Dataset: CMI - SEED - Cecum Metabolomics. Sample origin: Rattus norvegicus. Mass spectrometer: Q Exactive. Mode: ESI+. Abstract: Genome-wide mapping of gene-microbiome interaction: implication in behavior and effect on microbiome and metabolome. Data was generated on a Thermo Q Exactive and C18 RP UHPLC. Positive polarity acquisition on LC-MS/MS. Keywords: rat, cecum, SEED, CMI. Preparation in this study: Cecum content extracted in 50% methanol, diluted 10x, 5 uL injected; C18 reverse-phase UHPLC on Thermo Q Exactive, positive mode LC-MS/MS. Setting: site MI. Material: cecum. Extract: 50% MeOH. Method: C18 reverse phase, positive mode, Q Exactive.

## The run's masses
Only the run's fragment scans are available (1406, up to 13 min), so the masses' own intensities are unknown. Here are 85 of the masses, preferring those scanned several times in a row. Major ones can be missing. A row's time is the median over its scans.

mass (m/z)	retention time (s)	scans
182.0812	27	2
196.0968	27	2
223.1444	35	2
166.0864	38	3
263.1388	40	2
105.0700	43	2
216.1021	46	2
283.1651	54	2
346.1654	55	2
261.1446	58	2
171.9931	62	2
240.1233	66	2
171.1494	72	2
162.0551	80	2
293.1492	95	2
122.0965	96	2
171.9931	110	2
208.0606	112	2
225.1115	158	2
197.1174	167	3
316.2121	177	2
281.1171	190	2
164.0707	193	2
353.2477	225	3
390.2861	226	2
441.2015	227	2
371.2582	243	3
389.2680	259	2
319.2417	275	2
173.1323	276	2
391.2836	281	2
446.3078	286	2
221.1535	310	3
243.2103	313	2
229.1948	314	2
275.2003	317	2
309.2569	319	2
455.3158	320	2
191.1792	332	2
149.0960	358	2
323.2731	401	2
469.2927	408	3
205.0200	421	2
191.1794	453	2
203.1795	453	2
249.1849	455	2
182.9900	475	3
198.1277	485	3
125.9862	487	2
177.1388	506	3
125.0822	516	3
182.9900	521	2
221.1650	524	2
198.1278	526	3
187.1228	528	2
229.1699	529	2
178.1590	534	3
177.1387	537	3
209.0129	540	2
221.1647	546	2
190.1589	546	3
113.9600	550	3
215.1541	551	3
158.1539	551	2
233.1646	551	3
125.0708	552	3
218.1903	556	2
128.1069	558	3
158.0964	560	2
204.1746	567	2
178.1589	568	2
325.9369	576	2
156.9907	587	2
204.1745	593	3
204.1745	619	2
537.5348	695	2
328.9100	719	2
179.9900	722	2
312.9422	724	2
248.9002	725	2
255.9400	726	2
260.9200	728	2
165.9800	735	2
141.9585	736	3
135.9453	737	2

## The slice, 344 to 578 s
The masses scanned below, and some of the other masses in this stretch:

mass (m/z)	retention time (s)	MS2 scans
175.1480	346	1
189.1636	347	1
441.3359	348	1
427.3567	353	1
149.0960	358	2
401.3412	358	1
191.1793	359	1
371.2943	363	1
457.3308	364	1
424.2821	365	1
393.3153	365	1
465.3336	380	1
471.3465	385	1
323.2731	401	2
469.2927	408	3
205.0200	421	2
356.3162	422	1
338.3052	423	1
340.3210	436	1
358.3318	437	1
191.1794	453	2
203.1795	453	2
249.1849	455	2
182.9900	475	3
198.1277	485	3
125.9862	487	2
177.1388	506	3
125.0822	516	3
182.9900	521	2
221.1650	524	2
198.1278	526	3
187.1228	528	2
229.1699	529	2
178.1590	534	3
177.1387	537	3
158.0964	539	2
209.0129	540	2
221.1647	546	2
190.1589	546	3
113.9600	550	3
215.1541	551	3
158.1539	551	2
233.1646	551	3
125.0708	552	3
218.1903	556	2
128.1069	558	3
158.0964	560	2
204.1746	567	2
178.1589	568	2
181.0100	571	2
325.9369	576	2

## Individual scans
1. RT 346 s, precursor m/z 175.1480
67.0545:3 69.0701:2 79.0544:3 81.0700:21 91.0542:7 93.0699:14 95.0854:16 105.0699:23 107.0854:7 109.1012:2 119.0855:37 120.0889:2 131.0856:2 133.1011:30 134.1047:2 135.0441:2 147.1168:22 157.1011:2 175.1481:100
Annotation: Composition C13H19+; not identified further.
Ranked candidates for C13H20O [M+H-H2O]+: 2,5,5-trimethyl-1,3,6,7-tetrahydronaphthalen-2-ol, CC1(O)CC=C2C(=CCCC2(C)C)C1 (12%) | CC1=CC2=CC(O)CC(C)(C)C2CC1 (in silico) (3%) | none of these (85%)
Assigned peaks: 67.0545 C5H7+ (C8H12 lost) | 69.0701 C5H9+ (C8H10 lost) | 79.0544 C6H7+ (C7H12 lost) | 81.0700 C6H9+ (C7H10 lost) | 91.0542 C7H7+ (C6H12 lost) | 93.0699 C7H9+ (C6H10 lost) | 95.0854 C7H11+ (C6H8 lost) | 105.0699 C8H9+ (C5H10 lost) | 107.0854 C8H11+ (C5H8 lost) | 109.1012 C8H13+ (C5H6 lost) | 119.0855 C9H11+ (C4H8 lost) | 131.0856 C10H11+ (C3H8 lost) | 133.1011 C10H13+ (C3H6 lost) | 147.1168 C11H15+ (C2H4 lost) | 175.1481 C13H19+ (precursor)

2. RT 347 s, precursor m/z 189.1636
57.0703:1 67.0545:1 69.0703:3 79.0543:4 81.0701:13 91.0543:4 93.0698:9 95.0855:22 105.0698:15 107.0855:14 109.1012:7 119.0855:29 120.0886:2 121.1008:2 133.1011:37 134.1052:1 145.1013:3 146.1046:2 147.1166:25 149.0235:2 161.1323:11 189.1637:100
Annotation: Composition C14H21+; not identified further.
Assigned peaks: 69.0703 C5H9+ (C9H12 lost) | 79.0543 C6H7+ (C8H14 lost) | 81.0701 C6H9+ (C8H12 lost) | 91.0543 C7H7+ (C7H14 lost) | 93.0698 C7H9+ (C7H12 lost) | 95.0855 C7H11+ (C7H10 lost) | 105.0698 C8H9+ (C6H12 lost) | 107.0855 C8H11+ (C6H10 lost) | 109.1012 C8H13+ (C6H8 lost) | 119.0855 C9H11+ (C5H10 lost) | 121.1008 C9H13+ (C5H8 lost) | 133.1011 C10H13+ (C4H8 lost) | 145.1013 C11H13+ (C3H8 lost) | 147.1166 C11H15+ (C3H6 lost) | 161.1323 C12H17+ (C2H4 lost) | 189.1637 C14H21+ (precursor)

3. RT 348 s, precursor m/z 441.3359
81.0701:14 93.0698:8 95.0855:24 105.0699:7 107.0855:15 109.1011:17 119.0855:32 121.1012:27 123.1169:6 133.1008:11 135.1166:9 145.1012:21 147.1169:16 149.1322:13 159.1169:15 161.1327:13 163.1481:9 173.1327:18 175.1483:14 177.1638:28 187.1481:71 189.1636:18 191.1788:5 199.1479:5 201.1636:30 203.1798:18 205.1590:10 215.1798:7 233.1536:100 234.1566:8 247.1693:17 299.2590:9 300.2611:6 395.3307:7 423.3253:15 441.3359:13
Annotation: Composition C29H45O3+; not identified further.
Assigned peaks: 81.0701 C6H9+ | 93.0698 C7H9+ | 95.0855 C7H11+ | 105.0699 C8H9+ | 107.0855 C8H11+ | 109.1011 C8H13+ | 119.0855 C9H11+ | 121.1012 C9H13+ | 123.1169 C9H15+ | 133.1008 C10H13+ | 135.1166 C10H15+ | 145.1012 C11H13+ | 147.1169 C11H15+ | 149.1322 C11H17+ | 159.1169 C12H15+ | 161.1327 C12H17+ | 163.1481 C12H19+ | 173.1327 C13H17+ | 175.1483 C13H19+ | 177.1638 C13H21+ | 187.1481 C14H19+ | 189.1636 C14H21+ | 191.1788 C14H23+ | 199.1479 C15H19+ | 201.1636 C15H21+ | 203.1798 C15H23+ | 205.1590 C14H21O+ | 215.1798 C16H23+ | 233.1536 C15H21O2+ | 247.1693 C16H23O2+ (C13H22O lost) | 299.2590 C18H35O3+ (C11H10 lost) | 395.3307 C28H43O+ (CH2O2 lost) | 423.3253 C29H43O2+ (H2O lost) | 441.3359 C29H45O3+ (precursor)

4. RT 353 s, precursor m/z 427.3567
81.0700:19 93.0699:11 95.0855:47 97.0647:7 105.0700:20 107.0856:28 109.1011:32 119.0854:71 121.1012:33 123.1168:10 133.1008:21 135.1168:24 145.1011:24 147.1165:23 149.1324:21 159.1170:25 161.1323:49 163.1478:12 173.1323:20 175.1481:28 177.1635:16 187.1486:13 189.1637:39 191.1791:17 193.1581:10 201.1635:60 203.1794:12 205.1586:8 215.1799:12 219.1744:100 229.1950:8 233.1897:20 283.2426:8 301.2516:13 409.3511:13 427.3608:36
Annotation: Composition C29H47O2+; not identified further. Likely class: Prenol lipids.
Assigned peaks: 81.0700 C6H9+ | 93.0699 C7H9+ | 95.0855 C7H11+ | 97.0647 C6H9O+ | 105.0700 C8H9+ | 107.0856 C8H11+ | 109.1011 C8H13+ | 119.0854 C9H11+ | 121.1012 C9H13+ | 123.1168 C9H15+ | 133.1008 C10H13+ | 135.1168 C10H15+ | 145.1011 C11H13+ | 147.1165 C11H15+ | 149.1324 C11H17+ | 159.1170 C12H15+ | 161.1323 C12H17+ | 163.1478 C12H19+ | 173.1323 C13H17+ | 175.1481 C13H19+ | 177.1635 C13H21+ | 187.1486 C14H19+ | 189.1637 C14H21+ | 191.1791 C14H23+ | 193.1581 C13H21O+ | 201.1635 C15H21+ | 203.1794 C15H23+ | 205.1586 C14H21O+ | 215.1799 C16H23+ | 219.1744 C15H23O+ | 229.1950 C17H25+ (C12H22O2 lost) | 233.1897 C16H25O+ (C13H22O lost) | 283.2426 C21H31+ (C8H16O2 lost) | 301.2516 C21H33O+ (C8H14O lost) | 427.3608 C29H47O2+ (precursor)

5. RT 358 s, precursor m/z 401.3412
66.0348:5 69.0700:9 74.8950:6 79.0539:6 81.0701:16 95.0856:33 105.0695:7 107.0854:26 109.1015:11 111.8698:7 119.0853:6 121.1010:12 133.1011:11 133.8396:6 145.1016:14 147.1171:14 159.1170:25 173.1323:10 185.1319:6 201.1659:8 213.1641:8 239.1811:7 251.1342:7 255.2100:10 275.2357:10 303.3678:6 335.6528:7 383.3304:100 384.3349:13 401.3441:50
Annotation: Composition C27H45O2+; not identified further.
Ranked candidates for C27H44O2 [M+H]+: Calcidiol, C=C1CCC(O)CC1=CC=C1CCCC2(C)C1CCC2C(C)CCCC(C)(C)O (20%) | CC(C)C(O)CCC(C)C1CCC2C3=C(CCC21C)C1(C)CCC(O)CC1=CC3 (12%) | CC(CO)CCCC(C)C1(C)CCC2=C1CCC1C2CC=C2CC(O)CCC21C (9%) | 27alpha-Hydroxy-8-dehydrocholesterol, CC(CO)CCCC(C)C1CCC2C3=C(CCC21C)C1(C)CCC(O)CC1=CC3 (7%) | CC(CCCC(C)(C)O)C1CCC2C3=CC=C4CCCC(O)C4(C)C3CCC21C (7%) | none of these (45%)
Assigned peaks: 69.0700 C5H9+ | 79.0539 C6H7+ | 81.0701 C6H9+ | 95.0856 C7H11+ | 105.0695 C8H9+ | 107.0854 C8H11+ | 109.1015 C8H13+ | 119.0853 C9H11+ | 121.1010 C9H13+ | 133.1011 C10H13+ | 145.1016 C11H13+ | 147.1171 C11H15+ | 159.1170 C12H15+ | 173.1323 C13H17+ | 185.1319 C14H17+ | 213.1641 C16H21+ (C11H24O2 lost) | 255.2100 C19H27+ (C8H18O2 lost) | 275.2357 C19H31O+ (C8H14O lost) | 383.3304 C27H43O+ (H2O lost) | 401.3441 C27H45O2+ (precursor)

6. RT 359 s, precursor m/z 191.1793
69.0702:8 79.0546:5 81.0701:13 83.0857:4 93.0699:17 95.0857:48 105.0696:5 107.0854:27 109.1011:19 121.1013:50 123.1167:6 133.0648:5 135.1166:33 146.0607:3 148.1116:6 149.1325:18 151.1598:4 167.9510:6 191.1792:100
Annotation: Composition C14H23+; not identified further.
Assigned peaks: 69.0702 C5H9+ (C9H14 lost) | 79.0546 C6H7+ (C8H16 lost) | 81.0701 C6H9+ (C8H14 lost) | 83.0857 C6H11+ (C8H12 lost) | 93.0699 C7H9+ (C7H14 lost) | 95.0857 C7H11+ (C7H12 lost) | 105.0696 C8H9+ (C6H14 lost) | 107.0854 C8H11+ (C6H12 lost) | 109.1011 C8H13+ (C6H10 lost) | 121.1013 C9H13+ (C5H10 lost) | 123.1167 C9H15+ (C5H8 lost) | 135.1166 C10H15+ (C4H8 lost) | 149.1325 C11H17+ (C3H6 lost) | 191.1792 C14H23+ (precursor)

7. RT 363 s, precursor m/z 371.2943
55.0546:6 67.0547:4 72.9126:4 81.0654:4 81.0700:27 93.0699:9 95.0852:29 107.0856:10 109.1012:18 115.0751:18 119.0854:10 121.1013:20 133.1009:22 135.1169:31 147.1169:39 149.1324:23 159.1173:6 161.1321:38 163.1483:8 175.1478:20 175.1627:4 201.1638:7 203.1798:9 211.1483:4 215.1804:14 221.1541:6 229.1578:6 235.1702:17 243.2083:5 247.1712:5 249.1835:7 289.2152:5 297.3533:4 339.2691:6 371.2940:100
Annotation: Composition C25H39O2+; not identified further. Likely class: Steroids and steroid derivatives.
Assigned peaks: 55.0546 C4H7+ | 67.0547 C5H7+ | 81.0700 C6H9+ | 93.0699 C7H9+ | 95.0852 C7H11+ | 107.0856 C8H11+ | 109.1012 C8H13+ | 115.0751 C6H11O2+ | 119.0854 C9H11+ | 121.1013 C9H13+ | 133.1009 C10H13+ | 135.1169 C10H15+ | 147.1169 C11H15+ | 149.1324 C11H17+ | 159.1173 C12H15+ | 161.1321 C12H17+ | 163.1483 C12H19+ | 175.1478 C13H19+ (C12H20O2 lost) | 201.1638 C15H21+ (C10H18O2 lost) | 203.1798 C15H23+ (C10H16O2 lost) | 211.1483 C16H19+ (C9H20O2 lost) | 221.1541 C14H21O2+ (C11H18 lost) | 229.1578 C16H21O+ (C9H18O lost) | 235.1702 C15H23O2+ (C10H16 lost) | 289.2152 C19H29O2+ (C6H10 lost) | 339.2691 C24H35O+ (CH4O lost) | 371.2940 C25H39O2+ (precursor)

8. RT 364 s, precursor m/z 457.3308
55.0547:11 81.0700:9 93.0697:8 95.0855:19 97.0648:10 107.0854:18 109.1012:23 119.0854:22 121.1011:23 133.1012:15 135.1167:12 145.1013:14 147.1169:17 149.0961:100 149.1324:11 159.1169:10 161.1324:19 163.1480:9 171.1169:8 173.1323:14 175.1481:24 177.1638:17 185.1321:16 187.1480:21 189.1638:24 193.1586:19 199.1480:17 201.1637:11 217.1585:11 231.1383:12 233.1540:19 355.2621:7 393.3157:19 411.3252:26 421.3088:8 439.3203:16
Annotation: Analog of Betulonic acid (C=C(C)C1CCC2(C(=O)O)CCC3(C)C(CCC4C5(C)CCC(=O)C(C)(C)C5CCC43C)C12); mass difference +1.9793, +O -CH2. 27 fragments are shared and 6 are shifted. Ion C29H45O4+, neutral C29H44O4. The formula is firmer than the structure.
Assigned peaks: 81.0700 C6H9+ | 93.0697 C7H9+ | 95.0855 C7H11+ | 97.0648 C6H9O+ | 107.0854 C8H11+ | 109.1012 C8H13+ | 119.0854 C9H11+ | 121.1011 C9H13+ | 133.1012 C10H13+ | 135.1167 C10H15+ | 145.1013 C11H13+ | 147.1169 C11H15+ | 149.0961 C10H13O+ | 149.1324 C11H17+ | 159.1169 C12H15+ | 161.1324 C12H17+ | 163.1480 C12H19+ | 171.1169 C13H15+ | 173.1323 C13H17+ | 175.1481 C13H19+ | 177.1638 C13H21+ | 185.1321 C14H17+ | 187.1480 C14H19+ | 189.1638 C14H21+ | 193.1586 C13H21O+ | 201.1637 C15H21+ | 217.1585 C15H21O+ | 233.1540 C15H21O2+ | 393.3157 C28H41O+ (CH2O2 + H2O lost) | 411.3252 C28H43O2+ (CH2O2 lost) | 439.3203 C29H43O3+ (H2O lost)

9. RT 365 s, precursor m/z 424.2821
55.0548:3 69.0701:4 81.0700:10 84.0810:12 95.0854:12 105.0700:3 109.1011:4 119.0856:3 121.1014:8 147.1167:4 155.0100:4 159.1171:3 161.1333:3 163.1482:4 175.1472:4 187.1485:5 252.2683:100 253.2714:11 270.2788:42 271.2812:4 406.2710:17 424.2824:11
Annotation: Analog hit: LPE O-16:1 | [M+H]+ | delta -14.0157 | -CH2. (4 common, 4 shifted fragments) Ion C20H43NO6P+, neutral C20H42NO6P. The link is tentative.
Assigned peaks: 69.0701 C5H9+ | 81.0700 C6H9+ | 84.0810 C5H10N+ | 95.0854 C7H11+ | 155.0100 C3H8O5P+ | 252.2683 C17H34N+ (C3H9O6P lost) | 270.2788 C17H36NO+ (C3H7O5P lost) | 406.2710 C20H41NO5P+ (H2O lost) | 424.2824 C20H43NO6P+ (precursor)

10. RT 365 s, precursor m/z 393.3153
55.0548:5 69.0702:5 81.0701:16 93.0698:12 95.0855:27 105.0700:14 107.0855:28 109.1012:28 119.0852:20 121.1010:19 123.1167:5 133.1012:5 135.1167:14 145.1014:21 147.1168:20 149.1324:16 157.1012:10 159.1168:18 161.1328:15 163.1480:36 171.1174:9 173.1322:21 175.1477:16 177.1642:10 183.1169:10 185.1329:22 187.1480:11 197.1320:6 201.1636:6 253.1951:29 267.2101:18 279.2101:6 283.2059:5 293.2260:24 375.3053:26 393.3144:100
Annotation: Composition C28H41O+; not identified further.
Assigned peaks: 55.0548 C4H7+ | 69.0702 C5H9+ | 81.0701 C6H9+ | 93.0698 C7H9+ | 95.0855 C7H11+ | 105.0700 C8H9+ | 107.0855 C8H11+ | 109.1012 C8H13+ | 119.0852 C9H11+ | 121.1010 C9H13+ | 123.1167 C9H15+ | 133.1012 C10H13+ | 135.1167 C10H15+ | 145.1014 C11H13+ | 147.1168 C11H15+ | 149.1324 C11H17+ | 157.1012 C12H13+ | 159.1168 C12H15+ | 161.1328 C12H17+ | 163.1480 C12H19+ | 171.1174 C13H15+ | 173.1322 C13H17+ | 175.1477 C13H19+ | 177.1642 C13H21+ | 183.1169 C14H15+ | 185.1329 C14H17+ | 187.1480 C14H19+ | 197.1320 C15H17+ (C13H24O lost) | 201.1636 C15H21+ (C13H20O lost) | 253.1951 C19H25+ (C9H16O lost) | 267.2101 C20H27+ (C8H14O lost) | 279.2101 C21H27+ (C7H14O lost) | 283.2059 C20H27O+ (C8H14 lost) | 293.2260 C22H29+ (C6H12O lost) | 375.3053 C28H39+ (H2O lost) | 393.3144 C28H41O+ (precursor)

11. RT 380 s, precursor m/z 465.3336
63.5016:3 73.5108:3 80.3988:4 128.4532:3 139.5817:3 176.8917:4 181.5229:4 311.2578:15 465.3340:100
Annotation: Composition C29H46NaO3+; not identified further. This ion alone may not settle the call.

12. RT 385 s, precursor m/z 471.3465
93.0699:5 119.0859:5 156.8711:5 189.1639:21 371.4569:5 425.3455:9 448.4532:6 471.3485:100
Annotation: Composition C30H47O4+; not identified further.
Ranked candidates for C30H46O4 [M+H]+: CC1CCC2(C(=O)O)CCC3(C)C(=CCC4C5(C)CC6OC6C(C)(CO)C5CCC43C)C2C1C (17%) | Lantic acid, CC1CCC2(C(=O)O)CCC3(C)C(=CCC4C56CCC(O)(OC5)C(C)(C)C6CCC43C)C2C1C (16%) | CC1CCC2(C(=O)O)CCC3(C=O)C(=CCC4C5(C)CCC(O)C(C)(C)C5CCC43C)C2C1C (6%) | none of these (61%)
Assigned peaks: 93.0699 C7H9+ | 119.0859 C9H11+ | 189.1639 C14H21+ | 471.3485 C30H47O4+ (precursor)

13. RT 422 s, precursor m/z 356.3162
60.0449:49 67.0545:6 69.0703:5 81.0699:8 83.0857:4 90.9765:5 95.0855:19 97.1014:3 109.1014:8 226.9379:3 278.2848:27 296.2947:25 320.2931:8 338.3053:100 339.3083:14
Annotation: Likely the lipid Cer 21:1;O2 (C21H41NO3, [M+H]+).
Assigned peaks: 60.0449 C2H6NO+ | 67.0545 C5H7+ | 69.0703 C5H9+ | 81.0699 C6H9+ | 83.0857 C6H11+ | 95.0855 C7H11+ | 109.1014 C8H13+ | 278.2848 C19H36N+ (C2H6O3 lost) | 296.2947 C19H38NO+ (C2H4O2 lost) | 338.3053 C21H40NO2+ (H2O lost)

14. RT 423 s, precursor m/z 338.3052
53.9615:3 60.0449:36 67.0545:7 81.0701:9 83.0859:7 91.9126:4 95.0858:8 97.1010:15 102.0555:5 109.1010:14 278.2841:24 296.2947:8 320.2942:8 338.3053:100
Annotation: Elutes with scan 13, and together they fit one molecule, C21H41NO3, as [M+H]+ there and [M+H-H2O]+ here. So this ion is probably C21H40NO2+.
Assigned peaks: 60.0449 C2H6NO+ | 67.0545 C5H7+ | 81.0701 C6H9+ | 83.0859 C6H11+ | 95.0858 C7H11+ | 97.1010 C7H13+ | 102.0555 C4H8NO2+ | 109.1010 C8H13+ | 278.2841 C19H36N+ (C2H4O2 lost) | 296.2947 C19H38NO+ (C2H2O lost) | 320.2942 C21H38NO+ (H2O lost) | 338.3053 C21H40NO2+ (precursor)

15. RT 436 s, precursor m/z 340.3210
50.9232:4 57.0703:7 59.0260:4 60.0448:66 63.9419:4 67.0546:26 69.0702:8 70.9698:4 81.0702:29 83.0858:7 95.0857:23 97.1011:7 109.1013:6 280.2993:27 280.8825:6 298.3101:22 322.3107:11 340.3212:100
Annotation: Composition C21H42NO2+; not identified further. Likely class: Carboxylic acids and derivatives.
Assigned peaks: 57.0703 C4H9+ | 60.0448 C2H6NO+ | 67.0546 C5H7+ | 69.0702 C5H9+ | 81.0702 C6H9+ | 83.0858 C6H11+ | 95.0857 C7H11+ | 97.1011 C7H13+ | 109.1013 C8H13+ | 280.2993 C19H38N+ (C2H4O2 lost) | 298.3101 C19H40NO+ (C2H2O lost) | 322.3107 C21H40NO+ (H2O lost) | 340.3212 C21H42NO2+ (precursor)

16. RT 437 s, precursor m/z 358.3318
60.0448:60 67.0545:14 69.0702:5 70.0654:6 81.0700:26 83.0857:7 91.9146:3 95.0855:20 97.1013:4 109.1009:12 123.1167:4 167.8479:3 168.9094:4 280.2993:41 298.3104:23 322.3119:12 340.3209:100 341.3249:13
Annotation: [M+H]+ of Cer 21:0;O2, C21H43NO3.
Assigned peaks: 60.0448 C2H6NO+ | 67.0545 C5H7+ | 69.0702 C5H9+ | 70.0654 C4H8N+ | 81.0700 C6H9+ | 83.0857 C6H11+ | 95.0855 C7H11+ | 109.1009 C8H13+ | 123.1167 C9H15+ | 280.2993 C19H38N+ (C2H6O3 lost) | 298.3104 C19H40NO+ (C2H4O2 lost) | 322.3119 C21H40NO+ (2 H2O lost) | 340.3209 C21H42NO2+ (H2O lost)

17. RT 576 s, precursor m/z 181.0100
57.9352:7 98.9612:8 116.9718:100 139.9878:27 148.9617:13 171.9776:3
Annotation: Reads as inorganic or metal-containing ion.

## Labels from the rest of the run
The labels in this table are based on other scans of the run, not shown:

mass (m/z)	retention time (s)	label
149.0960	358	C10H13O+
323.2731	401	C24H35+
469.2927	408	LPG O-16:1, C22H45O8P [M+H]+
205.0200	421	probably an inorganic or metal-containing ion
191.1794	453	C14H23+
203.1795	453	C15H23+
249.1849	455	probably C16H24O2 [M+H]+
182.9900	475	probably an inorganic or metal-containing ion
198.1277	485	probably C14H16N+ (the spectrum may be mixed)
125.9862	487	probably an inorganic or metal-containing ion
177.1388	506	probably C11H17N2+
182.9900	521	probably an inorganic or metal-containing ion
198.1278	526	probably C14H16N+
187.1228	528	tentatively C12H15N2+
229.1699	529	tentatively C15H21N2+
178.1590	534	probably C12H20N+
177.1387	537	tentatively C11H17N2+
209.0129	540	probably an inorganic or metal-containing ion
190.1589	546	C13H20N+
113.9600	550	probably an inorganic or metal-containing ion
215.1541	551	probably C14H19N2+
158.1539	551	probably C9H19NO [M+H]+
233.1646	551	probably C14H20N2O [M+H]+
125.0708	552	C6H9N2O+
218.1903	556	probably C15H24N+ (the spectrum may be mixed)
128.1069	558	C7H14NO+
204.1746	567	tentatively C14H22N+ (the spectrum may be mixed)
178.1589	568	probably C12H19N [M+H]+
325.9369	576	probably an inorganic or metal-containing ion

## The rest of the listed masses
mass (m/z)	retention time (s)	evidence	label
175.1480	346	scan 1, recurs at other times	C13H19+ (perhaps background, or a peak's tail)
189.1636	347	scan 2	C14H21+
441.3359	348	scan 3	C29H45O3+
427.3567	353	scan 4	C29H47O2+
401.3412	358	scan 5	C27H45O2+
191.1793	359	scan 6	C14H23+
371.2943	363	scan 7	C25H39O2+
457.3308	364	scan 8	C29H45O4+
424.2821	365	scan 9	probably C20H42NO6P [M+H]+
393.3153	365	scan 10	C28H41O+
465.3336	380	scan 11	probably C29H46NaO3+
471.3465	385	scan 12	C30H47O4+
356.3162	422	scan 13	likely Cer 21:1;O2, C21H41NO3 [M+H]+
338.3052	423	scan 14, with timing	probably [M+H-H2O]+ of the molecule that gives 356.3162 (likely Cer 21:1;O2)
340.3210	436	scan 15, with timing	probably [M+H-H2O]+ of the molecule that gives 358.3318 (Cer 21:0;O2)
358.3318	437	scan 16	Cer 21:0;O2, C21H43NO3 [M+H]+
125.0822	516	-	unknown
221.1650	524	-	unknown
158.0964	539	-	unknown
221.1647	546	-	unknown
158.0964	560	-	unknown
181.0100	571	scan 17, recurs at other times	probably an inorganic or metal-containing ion (perhaps background, or a peak's tail)

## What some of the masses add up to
- At 422 s, 2 masses probably come from one molecule, likely Cer 21:1;O2 (C21H41NO3): 356.3162 [M+H]+ and 338.3052 [M+H-H2O]+.
- At 437 s, 2 masses probably come from one molecule, Cer 21:0;O2 (C21H43NO3): 358.3318 [M+H]+ and 340.3210 [M+H-H2O]+.